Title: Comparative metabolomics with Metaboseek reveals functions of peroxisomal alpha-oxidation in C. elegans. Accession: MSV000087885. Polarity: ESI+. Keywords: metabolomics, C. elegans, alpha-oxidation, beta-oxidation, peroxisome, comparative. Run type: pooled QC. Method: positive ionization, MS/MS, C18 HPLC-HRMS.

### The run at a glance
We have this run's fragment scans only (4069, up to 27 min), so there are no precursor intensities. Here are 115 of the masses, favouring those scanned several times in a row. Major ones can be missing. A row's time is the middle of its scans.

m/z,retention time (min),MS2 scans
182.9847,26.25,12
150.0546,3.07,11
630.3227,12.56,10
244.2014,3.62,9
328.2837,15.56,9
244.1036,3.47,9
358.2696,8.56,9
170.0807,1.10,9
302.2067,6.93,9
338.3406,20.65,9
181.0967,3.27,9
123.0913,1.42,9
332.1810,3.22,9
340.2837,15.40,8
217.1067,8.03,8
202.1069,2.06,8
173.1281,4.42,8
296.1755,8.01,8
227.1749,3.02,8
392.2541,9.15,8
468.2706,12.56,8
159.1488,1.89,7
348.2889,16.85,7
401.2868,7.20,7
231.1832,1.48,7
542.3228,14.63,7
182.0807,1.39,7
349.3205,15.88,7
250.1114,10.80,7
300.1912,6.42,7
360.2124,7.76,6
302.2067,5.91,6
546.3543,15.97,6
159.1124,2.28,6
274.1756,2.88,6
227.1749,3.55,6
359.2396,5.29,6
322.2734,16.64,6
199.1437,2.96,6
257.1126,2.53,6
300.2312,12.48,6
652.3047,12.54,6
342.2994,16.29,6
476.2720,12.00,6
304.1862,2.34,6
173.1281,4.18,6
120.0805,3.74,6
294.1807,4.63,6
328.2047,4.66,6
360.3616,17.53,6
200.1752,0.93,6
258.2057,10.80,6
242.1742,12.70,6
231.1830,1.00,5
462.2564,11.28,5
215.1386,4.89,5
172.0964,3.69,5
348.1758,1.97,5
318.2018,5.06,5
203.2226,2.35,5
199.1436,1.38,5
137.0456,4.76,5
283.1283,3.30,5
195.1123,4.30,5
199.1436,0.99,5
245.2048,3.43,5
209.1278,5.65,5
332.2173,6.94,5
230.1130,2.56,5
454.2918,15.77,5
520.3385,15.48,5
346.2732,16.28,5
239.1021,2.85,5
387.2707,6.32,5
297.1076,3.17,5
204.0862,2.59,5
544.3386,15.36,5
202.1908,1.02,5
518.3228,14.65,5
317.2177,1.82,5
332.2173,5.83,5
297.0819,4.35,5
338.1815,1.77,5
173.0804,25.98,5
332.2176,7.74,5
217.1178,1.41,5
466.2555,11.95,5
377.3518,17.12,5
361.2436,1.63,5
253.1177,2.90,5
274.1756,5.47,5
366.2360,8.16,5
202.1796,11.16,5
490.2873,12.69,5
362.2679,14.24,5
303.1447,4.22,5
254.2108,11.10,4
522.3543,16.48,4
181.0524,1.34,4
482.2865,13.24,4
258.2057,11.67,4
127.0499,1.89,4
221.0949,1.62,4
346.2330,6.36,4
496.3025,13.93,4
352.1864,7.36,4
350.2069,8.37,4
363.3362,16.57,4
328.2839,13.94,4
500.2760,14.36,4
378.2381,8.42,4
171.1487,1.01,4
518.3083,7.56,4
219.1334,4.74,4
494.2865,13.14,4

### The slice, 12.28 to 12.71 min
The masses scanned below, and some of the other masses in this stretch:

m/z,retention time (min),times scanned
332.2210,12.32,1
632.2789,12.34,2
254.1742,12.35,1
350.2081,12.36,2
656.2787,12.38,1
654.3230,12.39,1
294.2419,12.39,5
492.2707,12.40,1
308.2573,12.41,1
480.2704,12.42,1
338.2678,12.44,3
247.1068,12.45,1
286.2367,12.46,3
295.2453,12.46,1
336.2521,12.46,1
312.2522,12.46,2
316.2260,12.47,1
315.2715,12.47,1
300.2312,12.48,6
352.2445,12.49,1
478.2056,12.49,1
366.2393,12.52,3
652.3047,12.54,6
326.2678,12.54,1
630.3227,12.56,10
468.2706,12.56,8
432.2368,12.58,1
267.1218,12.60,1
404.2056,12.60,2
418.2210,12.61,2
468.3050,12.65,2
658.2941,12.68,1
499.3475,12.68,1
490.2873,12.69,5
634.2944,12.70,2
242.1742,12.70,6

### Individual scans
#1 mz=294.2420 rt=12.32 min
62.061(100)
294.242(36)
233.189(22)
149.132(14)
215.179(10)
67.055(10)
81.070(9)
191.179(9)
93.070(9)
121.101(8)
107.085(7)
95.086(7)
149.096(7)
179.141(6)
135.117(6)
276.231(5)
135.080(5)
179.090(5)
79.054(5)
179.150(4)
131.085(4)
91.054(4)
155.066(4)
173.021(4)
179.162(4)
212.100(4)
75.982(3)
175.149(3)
NAE 16:3, C18H31NO2, [M+H]+; N-acylethanolamine by its class-specific fragments.
Annotated peaks:
- m/z 294.242 C18H32NO2+ (precursor)
- m/z 276.231 C18H30NO+
- m/z 233.189 C16H25O+
- m/z 215.179 C16H23+
- m/z 191.179 C14H23+
- m/z 149.132 C11H17+
- m/z 149.096 C10H13O+
- m/z 135.117 C10H15+
- m/z 135.080 C9H11O+
- m/z 131.085 C10H11+
- m/z 121.101 C9H13+
- m/z 107.085 C8H11+
- m/z 95.086 C7H11+
- m/z 93.070 C7H9+
- m/z 91.054 C7H7+
- m/z 81.070 C6H9+
- m/z 79.054 C6H7+
- m/z 67.055 C5H7+
- m/z 62.061 C2H8NO+

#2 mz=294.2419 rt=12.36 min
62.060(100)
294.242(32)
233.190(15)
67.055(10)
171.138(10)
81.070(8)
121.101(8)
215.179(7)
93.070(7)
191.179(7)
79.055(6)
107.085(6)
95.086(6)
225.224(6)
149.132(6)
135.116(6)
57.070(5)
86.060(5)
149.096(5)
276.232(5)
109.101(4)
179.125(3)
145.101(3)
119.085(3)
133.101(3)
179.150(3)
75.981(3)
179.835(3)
NAE 16:3, C18H31NO2, [M+H]+; N-acylethanolamine by its class-specific fragments.
Annotated peaks:
- m/z 294.242 C18H32NO2+ (precursor)
- m/z 276.232 C18H30NO+
- m/z 233.190 C16H25O+
- m/z 215.179 C16H23+
- m/z 191.179 C14H23+
- m/z 171.138 C10H19O2+
- m/z 149.132 C11H17+
- m/z 149.096 C10H13O+
- m/z 135.116 C10H15+
- m/z 121.101 C9H13+
- m/z 109.101 C8H13+
- m/z 107.085 C8H11+
- m/z 95.086 C7H11+
- m/z 93.070 C7H9+
- m/z 86.060 C4H8NO+
- m/z 81.070 C6H9+
- m/z 79.055 C6H7+
- m/z 67.055 C5H7+
- m/z 62.060 C2H8NO+
- m/z 57.070 C4H9+

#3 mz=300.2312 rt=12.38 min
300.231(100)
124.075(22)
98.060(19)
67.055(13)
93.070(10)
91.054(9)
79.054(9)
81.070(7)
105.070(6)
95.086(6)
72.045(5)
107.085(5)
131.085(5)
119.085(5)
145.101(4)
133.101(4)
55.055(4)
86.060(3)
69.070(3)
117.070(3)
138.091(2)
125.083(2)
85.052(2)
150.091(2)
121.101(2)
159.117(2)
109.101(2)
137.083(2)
The ion is C20H30NO+. (p = 0.93).
Annotated peaks:
- m/z 300.231 C20H30NO+ (precursor)
- m/z 159.117 C12H15+
- m/z 150.091 C9H12NO+
- m/z 145.101 C11H13+
- m/z 138.091 C8H12NO+
- m/z 133.101 C10H13+
- m/z 131.085 C10H11+
- m/z 124.075 C7H10NO+
- m/z 121.101 C9H13+
- m/z 119.085 C9H11+
- m/z 117.070 C9H9+
- m/z 109.101 C8H13+
- m/z 107.085 C8H11+
- m/z 105.070 C8H9+
- m/z 98.060 C5H8NO+
- m/z 95.086 C7H11+
- m/z 93.070 C7H9+
- m/z 91.054 C7H7+
- m/z 86.060 C4H8NO+
- m/z 81.070 C6H9+
- m/z 79.054 C6H7+
- m/z 72.045 C3H6NO+
- m/z 69.070 C5H9+
- m/z 67.055 C5H7+
- m/z 55.055 C4H7+

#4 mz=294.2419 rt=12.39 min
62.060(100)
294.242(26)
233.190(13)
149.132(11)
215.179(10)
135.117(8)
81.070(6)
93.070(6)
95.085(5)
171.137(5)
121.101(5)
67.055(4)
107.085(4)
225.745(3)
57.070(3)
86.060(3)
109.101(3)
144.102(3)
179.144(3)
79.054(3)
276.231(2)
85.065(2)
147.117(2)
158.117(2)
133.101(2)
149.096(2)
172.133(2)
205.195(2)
Level 3: NAE 16:3 | C18H31NO2 | [M+H]+.
Annotated peaks:
- m/z 294.242 C18H32NO2+ (precursor)
- m/z 233.190 C16H25O+
- m/z 215.179 C16H23+
- m/z 171.137 C10H19O2+
- m/z 149.132 C11H17+
- m/z 135.117 C10H15+
- m/z 121.101 C9H13+
- m/z 107.085 C8H11+
- m/z 95.085 C7H11+
- m/z 93.070 C7H9+
- m/z 81.070 C6H9+
- m/z 67.055 C5H7+
- m/z 62.060 C2H8NO+

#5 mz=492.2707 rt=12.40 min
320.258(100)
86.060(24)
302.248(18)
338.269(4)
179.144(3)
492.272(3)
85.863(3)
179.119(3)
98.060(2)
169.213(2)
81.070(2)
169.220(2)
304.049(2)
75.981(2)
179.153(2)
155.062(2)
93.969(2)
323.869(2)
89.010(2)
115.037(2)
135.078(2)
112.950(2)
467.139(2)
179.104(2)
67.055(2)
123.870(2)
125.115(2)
By mass alone: 86.060 C4H8NO+. Candidate ion formulas, none certain: C23H43NO8P+ 0.41. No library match.

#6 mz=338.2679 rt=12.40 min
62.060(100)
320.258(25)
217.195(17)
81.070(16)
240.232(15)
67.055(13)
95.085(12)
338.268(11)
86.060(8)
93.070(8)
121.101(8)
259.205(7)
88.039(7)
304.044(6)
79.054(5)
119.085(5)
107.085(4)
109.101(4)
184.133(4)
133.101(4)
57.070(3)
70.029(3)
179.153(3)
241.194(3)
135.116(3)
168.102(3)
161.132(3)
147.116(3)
A weak lead: NAE 18:3;O, C20H35NO3, [M+H]+. (p = 0.82).
Annotated peaks:
- m/z 338.268 C20H36NO3+ (precursor)
- m/z 320.258 C20H34NO2+
- m/z 259.205 C18H27O+
- m/z 240.232 C15H30NO+
- m/z 217.195 C16H25+
- m/z 121.101 C9H13+
- m/z 119.085 C9H11+
- m/z 109.101 C8H13+
- m/z 107.085 C8H11+
- m/z 95.085 C7H11+
- m/z 93.070 C7H9+
- m/z 88.039 C3H6NO2+
- m/z 86.060 C4H8NO+
- m/z 81.070 C6H9+
- m/z 79.054 C6H7+
- m/z 67.055 C5H7+
- m/z 62.060 C2H8NO+

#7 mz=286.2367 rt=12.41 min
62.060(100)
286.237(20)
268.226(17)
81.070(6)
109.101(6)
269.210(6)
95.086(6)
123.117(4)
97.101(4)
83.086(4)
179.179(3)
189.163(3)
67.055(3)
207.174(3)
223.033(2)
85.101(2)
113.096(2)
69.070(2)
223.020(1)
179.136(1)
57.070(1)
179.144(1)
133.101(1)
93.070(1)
C16H32NO3+; most likely C16H31NO3 as [M+H]+. No structure assigned. (p = 0.98).
Annotated peaks:
- m/z 286.237 C16H32NO3+ (precursor)
- m/z 269.210 C16H29O3+
- m/z 268.226 C16H30NO2+
- m/z 109.101 C8H13+
- m/z 95.086 C7H11+
- m/z 81.070 C6H9+
- m/z 62.060 C2H8NO+

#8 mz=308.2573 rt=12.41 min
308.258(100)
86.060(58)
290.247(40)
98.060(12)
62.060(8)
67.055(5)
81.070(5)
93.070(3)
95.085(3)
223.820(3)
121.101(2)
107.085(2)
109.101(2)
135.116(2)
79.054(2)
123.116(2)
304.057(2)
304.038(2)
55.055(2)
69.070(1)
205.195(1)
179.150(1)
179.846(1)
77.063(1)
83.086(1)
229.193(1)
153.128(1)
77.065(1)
The ion is C19H34NO2+. (p = 0.98).
Annotated peaks:
- m/z 308.258 C19H34NO2+ (precursor)
- m/z 290.247 C19H32NO+
- m/z 121.101 C9H13+
- m/z 109.101 C8H13+
- m/z 107.085 C8H11+
- m/z 98.060 C5H8NO+
- m/z 95.085 C7H11+
- m/z 93.070 C7H9+
- m/z 86.060 C4H8NO+
- m/z 81.070 C6H9+
- m/z 67.055 C5H7+
- m/z 62.060 C2H8NO+

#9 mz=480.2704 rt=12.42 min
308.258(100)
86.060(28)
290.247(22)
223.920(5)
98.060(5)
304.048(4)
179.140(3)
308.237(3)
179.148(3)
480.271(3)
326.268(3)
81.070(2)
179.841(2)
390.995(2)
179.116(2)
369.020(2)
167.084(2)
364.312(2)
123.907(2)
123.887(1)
By mass alone: 98.060 C5H8NO+, 86.060 C4H8NO+. No confident formula. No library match.

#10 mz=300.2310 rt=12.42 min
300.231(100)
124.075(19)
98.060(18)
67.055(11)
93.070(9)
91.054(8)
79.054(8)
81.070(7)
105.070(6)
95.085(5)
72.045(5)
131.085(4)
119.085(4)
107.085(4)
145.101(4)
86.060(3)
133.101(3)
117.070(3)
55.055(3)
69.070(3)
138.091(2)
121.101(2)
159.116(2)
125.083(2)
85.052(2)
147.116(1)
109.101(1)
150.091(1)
The ion is C20H30NO+. (p = 0.93).
Annotated peaks:
- m/z 300.231 C20H30NO+ (precursor)
- m/z 159.116 C12H15+
- m/z 150.091 C9H12NO+
- m/z 147.116 C11H15+
- m/z 145.101 C11H13+
- m/z 138.091 C8H12NO+
- m/z 133.101 C10H13+
- m/z 131.085 C10H11+
- m/z 124.075 C7H10NO+
- m/z 121.101 C9H13+
- m/z 119.085 C9H11+
- m/z 117.070 C9H9+
- m/z 109.101 C8H13+
- m/z 107.085 C8H11+
- m/z 105.070 C8H9+
- m/z 98.060 C5H8NO+
- m/z 95.085 C7H11+
- m/z 93.070 C7H9+
- m/z 91.054 C7H7+
- m/z 86.060 C4H8NO+
- m/z 81.070 C6H9+
- m/z 79.054 C6H7+
- m/z 72.045 C3H6NO+
- m/z 69.070 C5H9+
- m/z 67.055 C5H7+
- m/z 55.055 C4H7+

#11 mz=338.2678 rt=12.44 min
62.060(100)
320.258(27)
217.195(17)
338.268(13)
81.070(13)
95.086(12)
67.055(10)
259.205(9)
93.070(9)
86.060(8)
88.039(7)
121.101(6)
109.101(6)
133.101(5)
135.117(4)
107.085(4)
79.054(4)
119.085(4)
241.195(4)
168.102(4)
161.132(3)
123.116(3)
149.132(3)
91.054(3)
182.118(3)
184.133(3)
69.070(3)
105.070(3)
A weak lead: NAE 18:3;O, C20H35NO3, [M+H]+. (p = 0.82).
Annotated peaks:
- m/z 338.268 C20H36NO3+ (precursor)
- m/z 320.258 C20H34NO2+
- m/z 259.205 C18H27O+
- m/z 217.195 C16H25+
- m/z 135.117 C10H15+
- m/z 133.101 C10H13+
- m/z 121.101 C9H13+
- m/z 109.101 C8H13+
- m/z 107.085 C8H11+
- m/z 95.086 C7H11+
- m/z 93.070 C7H9+
- m/z 88.039 C3H6NO2+
- m/z 86.060 C4H8NO+
- m/z 81.070 C6H9+
- m/z 67.055 C5H7+
- m/z 62.060 C2H8NO+

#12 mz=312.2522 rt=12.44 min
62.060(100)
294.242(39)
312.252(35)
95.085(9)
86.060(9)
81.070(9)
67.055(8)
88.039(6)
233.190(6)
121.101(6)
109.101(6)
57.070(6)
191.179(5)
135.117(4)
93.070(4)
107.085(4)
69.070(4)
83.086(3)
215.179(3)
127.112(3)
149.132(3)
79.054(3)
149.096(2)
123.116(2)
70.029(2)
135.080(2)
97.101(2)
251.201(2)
A weak lead: NAE 16:2;O, C18H33NO3, [M+H]+. (p = 0.61).
Annotated peaks:
- m/z 312.252 C18H34NO3+ (precursor)
- m/z 294.242 C18H32NO2+
- m/z 233.190 C16H25O+
- m/z 191.179 C14H23+
- m/z 135.117 C10H15+
- m/z 121.101 C9H13+
- m/z 109.101 C8H13+
- m/z 95.085 C7H11+
- m/z 93.070 C7H9+
- m/z 88.039 C3H6NO2+
- m/z 86.060 C4H8NO+
- m/z 81.070 C6H9+
- m/z 67.055 C5H7+
- m/z 62.060 C2H8NO+
- m/z 57.070 C4H9+

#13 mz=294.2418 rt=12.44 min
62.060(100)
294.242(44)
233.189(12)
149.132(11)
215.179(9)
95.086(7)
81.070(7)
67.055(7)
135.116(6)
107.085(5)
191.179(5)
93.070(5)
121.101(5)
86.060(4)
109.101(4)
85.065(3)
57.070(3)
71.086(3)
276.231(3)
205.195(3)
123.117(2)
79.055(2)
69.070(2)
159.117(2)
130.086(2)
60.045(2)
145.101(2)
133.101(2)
Fragments are those of a N-acylethanolamine. Mass fits NAE 16:3, C18H31NO2, as [M+H]+.
Annotated peaks:
- m/z 294.242 C18H32NO2+ (precursor)
- m/z 233.189 C16H25O+
- m/z 215.179 C16H23+
- m/z 191.179 C14H23+
- m/z 149.132 C11H17+
- m/z 135.116 C10H15+
- m/z 121.101 C9H13+
- m/z 107.085 C8H11+
- m/z 95.086 C7H11+
- m/z 93.070 C7H9+
- m/z 81.070 C6H9+
- m/z 67.055 C5H7+
- m/z 62.060 C2H8NO+

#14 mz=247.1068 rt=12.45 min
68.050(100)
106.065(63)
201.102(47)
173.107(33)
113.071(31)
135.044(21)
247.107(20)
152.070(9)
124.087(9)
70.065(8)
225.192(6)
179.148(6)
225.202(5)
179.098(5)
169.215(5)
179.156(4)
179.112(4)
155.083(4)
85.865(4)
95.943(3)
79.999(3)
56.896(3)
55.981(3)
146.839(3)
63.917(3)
C13H15N2O3+; most likely C13H14N2O3 as [M+H]+. No structure assigned. (p = 0.70).
Annotated peaks:
- m/z 247.107 C13H15N2O3+ (precursor)
- m/z 201.102 C12H13N2O+
- m/z 173.107 C11H13N2+
- m/z 152.070 C8H10NO2+
- m/z 135.044 C8H7O2+
- m/z 113.071 C5H9N2O+
- m/z 106.065 C7H8N+
- m/z 70.065 C4H8N+
- m/z 68.050 C4H6N+

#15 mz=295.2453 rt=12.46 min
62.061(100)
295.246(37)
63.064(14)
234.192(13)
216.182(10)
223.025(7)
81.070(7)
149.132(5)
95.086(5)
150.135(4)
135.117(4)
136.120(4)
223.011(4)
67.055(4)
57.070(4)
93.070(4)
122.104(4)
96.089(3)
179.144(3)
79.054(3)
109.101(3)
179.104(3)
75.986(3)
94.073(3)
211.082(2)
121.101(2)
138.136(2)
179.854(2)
The ion is C18H32NO2+. What was isolated is the M+1 isotope of that ion. (p = 0.95)

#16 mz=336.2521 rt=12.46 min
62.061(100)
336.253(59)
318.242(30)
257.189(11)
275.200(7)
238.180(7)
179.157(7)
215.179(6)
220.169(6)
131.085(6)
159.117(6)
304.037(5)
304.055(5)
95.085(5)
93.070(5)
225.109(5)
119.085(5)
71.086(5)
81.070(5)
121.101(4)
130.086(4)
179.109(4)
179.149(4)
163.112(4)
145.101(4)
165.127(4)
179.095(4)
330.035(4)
The ion is C20H34NO3+. (p = 0.98).
Annotated peaks:
- m/z 336.253 C20H34NO3+ (precursor)
- m/z 318.242 C20H32NO2+
- m/z 275.200 C18H27O2+
- m/z 257.189 C18H25O+
- m/z 238.180 C14H24NO2+
- m/z 220.169 C14H22NO+
- m/z 215.179 C16H23+
- m/z 163.112 C11H15O+
- m/z 159.117 C12H15+
- m/z 145.101 C11H13+
- m/z 131.085 C10H11+
- m/z 130.086 C6H12NO2+
- m/z 121.101 C9H13+
- m/z 119.085 C9H11+
- m/z 95.085 C7H11+
- m/z 93.070 C7H9+
- m/z 81.070 C6H9+
- m/z 71.086 C5H11+
- m/z 62.061 C2H8NO+

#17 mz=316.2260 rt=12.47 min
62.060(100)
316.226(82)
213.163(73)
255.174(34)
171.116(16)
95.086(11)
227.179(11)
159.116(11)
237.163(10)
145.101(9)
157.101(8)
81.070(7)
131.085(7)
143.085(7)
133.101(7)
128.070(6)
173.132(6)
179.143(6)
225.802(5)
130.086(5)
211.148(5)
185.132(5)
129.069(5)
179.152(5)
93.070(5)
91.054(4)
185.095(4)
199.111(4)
The ion is C20H30NO2+. (p = 0.99).
Annotated peaks:
- m/z 316.226 C20H30NO2+ (precursor)
- m/z 255.174 C18H23O+
- m/z 237.163 C18H21+
- m/z 227.179 C17H23+
- m/z 213.163 C16H21+
- m/z 211.148 C16H19+
- m/z 199.111 C14H15O+
- m/z 185.132 C14H17+
- m/z 185.095 C13H13O+
- m/z 179.143 C12H19O+
- m/z 173.132 C13H17+
- m/z 171.116 C13H15+
- m/z 159.116 C12H15+
- m/z 157.101 C12H13+
- m/z 145.101 C11H13+
- m/z 143.085 C11H11+
- m/z 133.101 C10H13+
- m/z 131.085 C10H11+
- m/z 130.086 C6H12NO2+
- m/z 129.069 C10H9+
- m/z 128.070 C6H10NO2+
- m/z 95.086 C7H11+
- m/z 93.070 C7H9+
- m/z 91.054 C7H7+
- m/z 81.070 C6H9+
- m/z 62.060 C2H8NO+

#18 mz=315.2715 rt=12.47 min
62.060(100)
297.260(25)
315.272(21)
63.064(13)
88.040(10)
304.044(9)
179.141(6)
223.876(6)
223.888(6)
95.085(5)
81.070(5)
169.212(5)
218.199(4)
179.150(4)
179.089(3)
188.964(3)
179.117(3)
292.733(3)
A weak lead: NAE 16:1;O, C18H35NO3, [M+H]+. What was isolated is the M+1 isotope of that ion. (p = 0.87)

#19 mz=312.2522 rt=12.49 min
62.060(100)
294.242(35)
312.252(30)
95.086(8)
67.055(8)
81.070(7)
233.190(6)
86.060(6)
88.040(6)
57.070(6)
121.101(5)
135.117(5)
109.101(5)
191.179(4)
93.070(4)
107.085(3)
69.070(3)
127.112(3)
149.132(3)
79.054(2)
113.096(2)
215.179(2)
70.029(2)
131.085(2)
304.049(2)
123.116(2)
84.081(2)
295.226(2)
A weak lead: NAE 16:2;O, C18H33NO3, [M+H]+. (p = 0.60).
Annotated peaks:
- m/z 312.252 C18H34NO3+ (precursor)
- m/z 294.242 C18H32NO2+
- m/z 233.190 C16H25O+
- m/z 191.179 C14H23+
- m/z 135.117 C10H15+
- m/z 121.101 C9H13+
- m/z 109.101 C8H13+
- m/z 95.086 C7H11+
- m/z 88.040 C3H6NO2+
- m/z 86.060 C4H8NO+
- m/z 81.070 C6H9+
- m/z 67.055 C5H7+
- m/z 62.060 C2H8NO+
- m/z 57.070 C4H9+

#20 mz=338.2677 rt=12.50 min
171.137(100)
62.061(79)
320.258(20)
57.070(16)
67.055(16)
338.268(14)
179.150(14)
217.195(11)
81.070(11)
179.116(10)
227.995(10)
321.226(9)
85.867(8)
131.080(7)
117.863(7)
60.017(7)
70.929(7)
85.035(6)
Ion formula probably C20H36NO3+. (p = 0.85).
Annotated peaks:
- m/z 338.268 C20H36NO3+ (precursor)
- m/z 320.258 C20H34NO2+
- m/z 217.195 C16H25+
- m/z 171.137 C10H19O2+
- m/z 81.070 C6H9+
- m/z 67.055 C5H7+
- m/z 62.061 C2H8NO+
- m/z 57.070 C4H9+

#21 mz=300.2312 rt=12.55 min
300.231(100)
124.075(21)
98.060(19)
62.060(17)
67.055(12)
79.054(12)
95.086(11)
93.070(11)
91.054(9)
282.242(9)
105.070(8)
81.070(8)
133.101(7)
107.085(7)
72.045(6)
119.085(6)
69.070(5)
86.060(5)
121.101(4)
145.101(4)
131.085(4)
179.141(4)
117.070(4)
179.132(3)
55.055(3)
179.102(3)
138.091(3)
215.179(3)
The ion is C20H30NO+. (p = 0.93).
Annotated peaks:
- m/z 300.231 C20H30NO+ (precursor)
- m/z 215.179 C16H23+
- m/z 145.101 C11H13+
- m/z 138.091 C8H12NO+
- m/z 133.101 C10H13+
- m/z 131.085 C10H11+
- m/z 124.075 C7H10NO+
- m/z 121.101 C9H13+
- m/z 119.085 C9H11+
- m/z 117.070 C9H9+
- m/z 107.085 C8H11+
- m/z 105.070 C8H9+
- m/z 98.060 C5H8NO+
- m/z 95.086 C7H11+
- m/z 93.070 C7H9+
- m/z 91.054 C7H7+
- m/z 86.060 C4H8NO+
- m/z 81.070 C6H9+
- m/z 79.054 C6H7+
- m/z 72.045 C3H6NO+
- m/z 69.070 C5H9+
- m/z 67.055 C5H7+
- m/z 62.060 C2H8NO+
- m/z 55.055 C4H7+

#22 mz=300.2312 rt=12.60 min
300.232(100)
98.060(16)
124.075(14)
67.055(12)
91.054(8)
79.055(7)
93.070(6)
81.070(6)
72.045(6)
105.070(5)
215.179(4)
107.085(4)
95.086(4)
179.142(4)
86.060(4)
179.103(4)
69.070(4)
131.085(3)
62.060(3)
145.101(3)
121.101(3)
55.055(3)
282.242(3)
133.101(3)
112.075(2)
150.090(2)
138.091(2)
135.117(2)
The ion is C20H30NO+. (p = 0.93).
Annotated peaks:
- m/z 300.232 C20H30NO+ (precursor)
- m/z 215.179 C16H23+
- m/z 179.142 C12H19O+
- m/z 150.090 C9H12NO+
- m/z 145.101 C11H13+
- m/z 138.091 C8H12NO+
- m/z 135.117 C10H15+
- m/z 133.101 C10H13+
- m/z 131.085 C10H11+
- m/z 124.075 C7H10NO+
- m/z 121.101 C9H13+
- m/z 112.075 C6H10NO+
- m/z 107.085 C8H11+
- m/z 105.070 C8H9+
- m/z 98.060 C5H8NO+
- m/z 95.086 C7H11+
- m/z 93.070 C7H9+
- m/z 91.054 C7H7+
- m/z 86.060 C4H8NO+
- m/z 81.070 C6H9+
- m/z 79.055 C6H7+
- m/z 72.045 C3H6NO+
- m/z 69.070 C5H9+
- m/z 67.055 C5H7+
- m/z 62.060 C2H8NO+
- m/z 55.055 C4H7+

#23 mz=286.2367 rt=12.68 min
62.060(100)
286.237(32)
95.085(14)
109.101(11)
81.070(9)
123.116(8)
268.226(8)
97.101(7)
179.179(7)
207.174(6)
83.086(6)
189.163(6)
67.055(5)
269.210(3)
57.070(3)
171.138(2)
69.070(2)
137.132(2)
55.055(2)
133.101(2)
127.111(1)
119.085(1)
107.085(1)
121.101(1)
C16H32NO3+; most likely C16H31NO3 as [M+H]+. No structure assigned. (p = 0.96). Class: Organonitrogen compounds.
Annotated peaks:
- m/z 286.237 C16H32NO3+ (precursor)
- m/z 268.226 C16H30NO2+
- m/z 207.174 C14H23O+
- m/z 189.163 C14H21+
- m/z 179.179 C13H23+
- m/z 123.116 C9H15+
- m/z 109.101 C8H13+
- m/z 97.101 C7H13+
- m/z 95.085 C7H11+
- m/z 83.086 C6H11+
- m/z 81.070 C6H9+
- m/z 67.055 C5H7+
- m/z 62.060 C2H8NO+

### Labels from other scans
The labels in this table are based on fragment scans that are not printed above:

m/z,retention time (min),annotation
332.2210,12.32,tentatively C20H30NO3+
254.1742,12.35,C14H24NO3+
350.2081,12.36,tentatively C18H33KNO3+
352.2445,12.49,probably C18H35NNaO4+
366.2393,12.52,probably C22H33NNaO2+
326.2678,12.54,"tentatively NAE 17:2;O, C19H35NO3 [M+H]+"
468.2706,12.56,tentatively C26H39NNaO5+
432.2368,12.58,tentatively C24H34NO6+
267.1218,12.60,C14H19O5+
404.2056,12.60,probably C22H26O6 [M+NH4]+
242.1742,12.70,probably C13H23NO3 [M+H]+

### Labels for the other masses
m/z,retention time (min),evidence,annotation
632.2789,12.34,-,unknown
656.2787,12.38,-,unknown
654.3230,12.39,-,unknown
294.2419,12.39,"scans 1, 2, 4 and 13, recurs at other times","NAE 16:3, C18H31NO2 [M+H]+ (perhaps background, or a peak's tail)"
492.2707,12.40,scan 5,unknown
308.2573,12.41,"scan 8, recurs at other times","C19H34NO2+ (perhaps background, or a peak's tail)"
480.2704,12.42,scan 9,unknown
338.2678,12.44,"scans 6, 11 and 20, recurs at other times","tentatively NAE 18:3;O, C20H35NO3 [M+H]+ (perhaps background, or a peak's tail)"
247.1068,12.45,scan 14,probably C13H14N2O3 [M+H]+
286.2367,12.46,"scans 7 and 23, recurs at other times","probably C16H31NO3 [M+H]+ (perhaps background, or a peak's tail)"
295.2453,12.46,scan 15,perhaps an isotope peak of C18H32NO2+
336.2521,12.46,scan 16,C20H34NO3+
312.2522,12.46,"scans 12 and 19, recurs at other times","tentatively NAE 16:2;O, C18H33NO3 [M+H]+ (perhaps background, or a peak's tail)"
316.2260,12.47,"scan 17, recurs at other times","C20H30NO2+ (perhaps background, or a peak's tail)"
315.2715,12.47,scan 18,perhaps an isotope peak of C18H36NO3+
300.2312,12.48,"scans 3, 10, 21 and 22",C20H30NO+
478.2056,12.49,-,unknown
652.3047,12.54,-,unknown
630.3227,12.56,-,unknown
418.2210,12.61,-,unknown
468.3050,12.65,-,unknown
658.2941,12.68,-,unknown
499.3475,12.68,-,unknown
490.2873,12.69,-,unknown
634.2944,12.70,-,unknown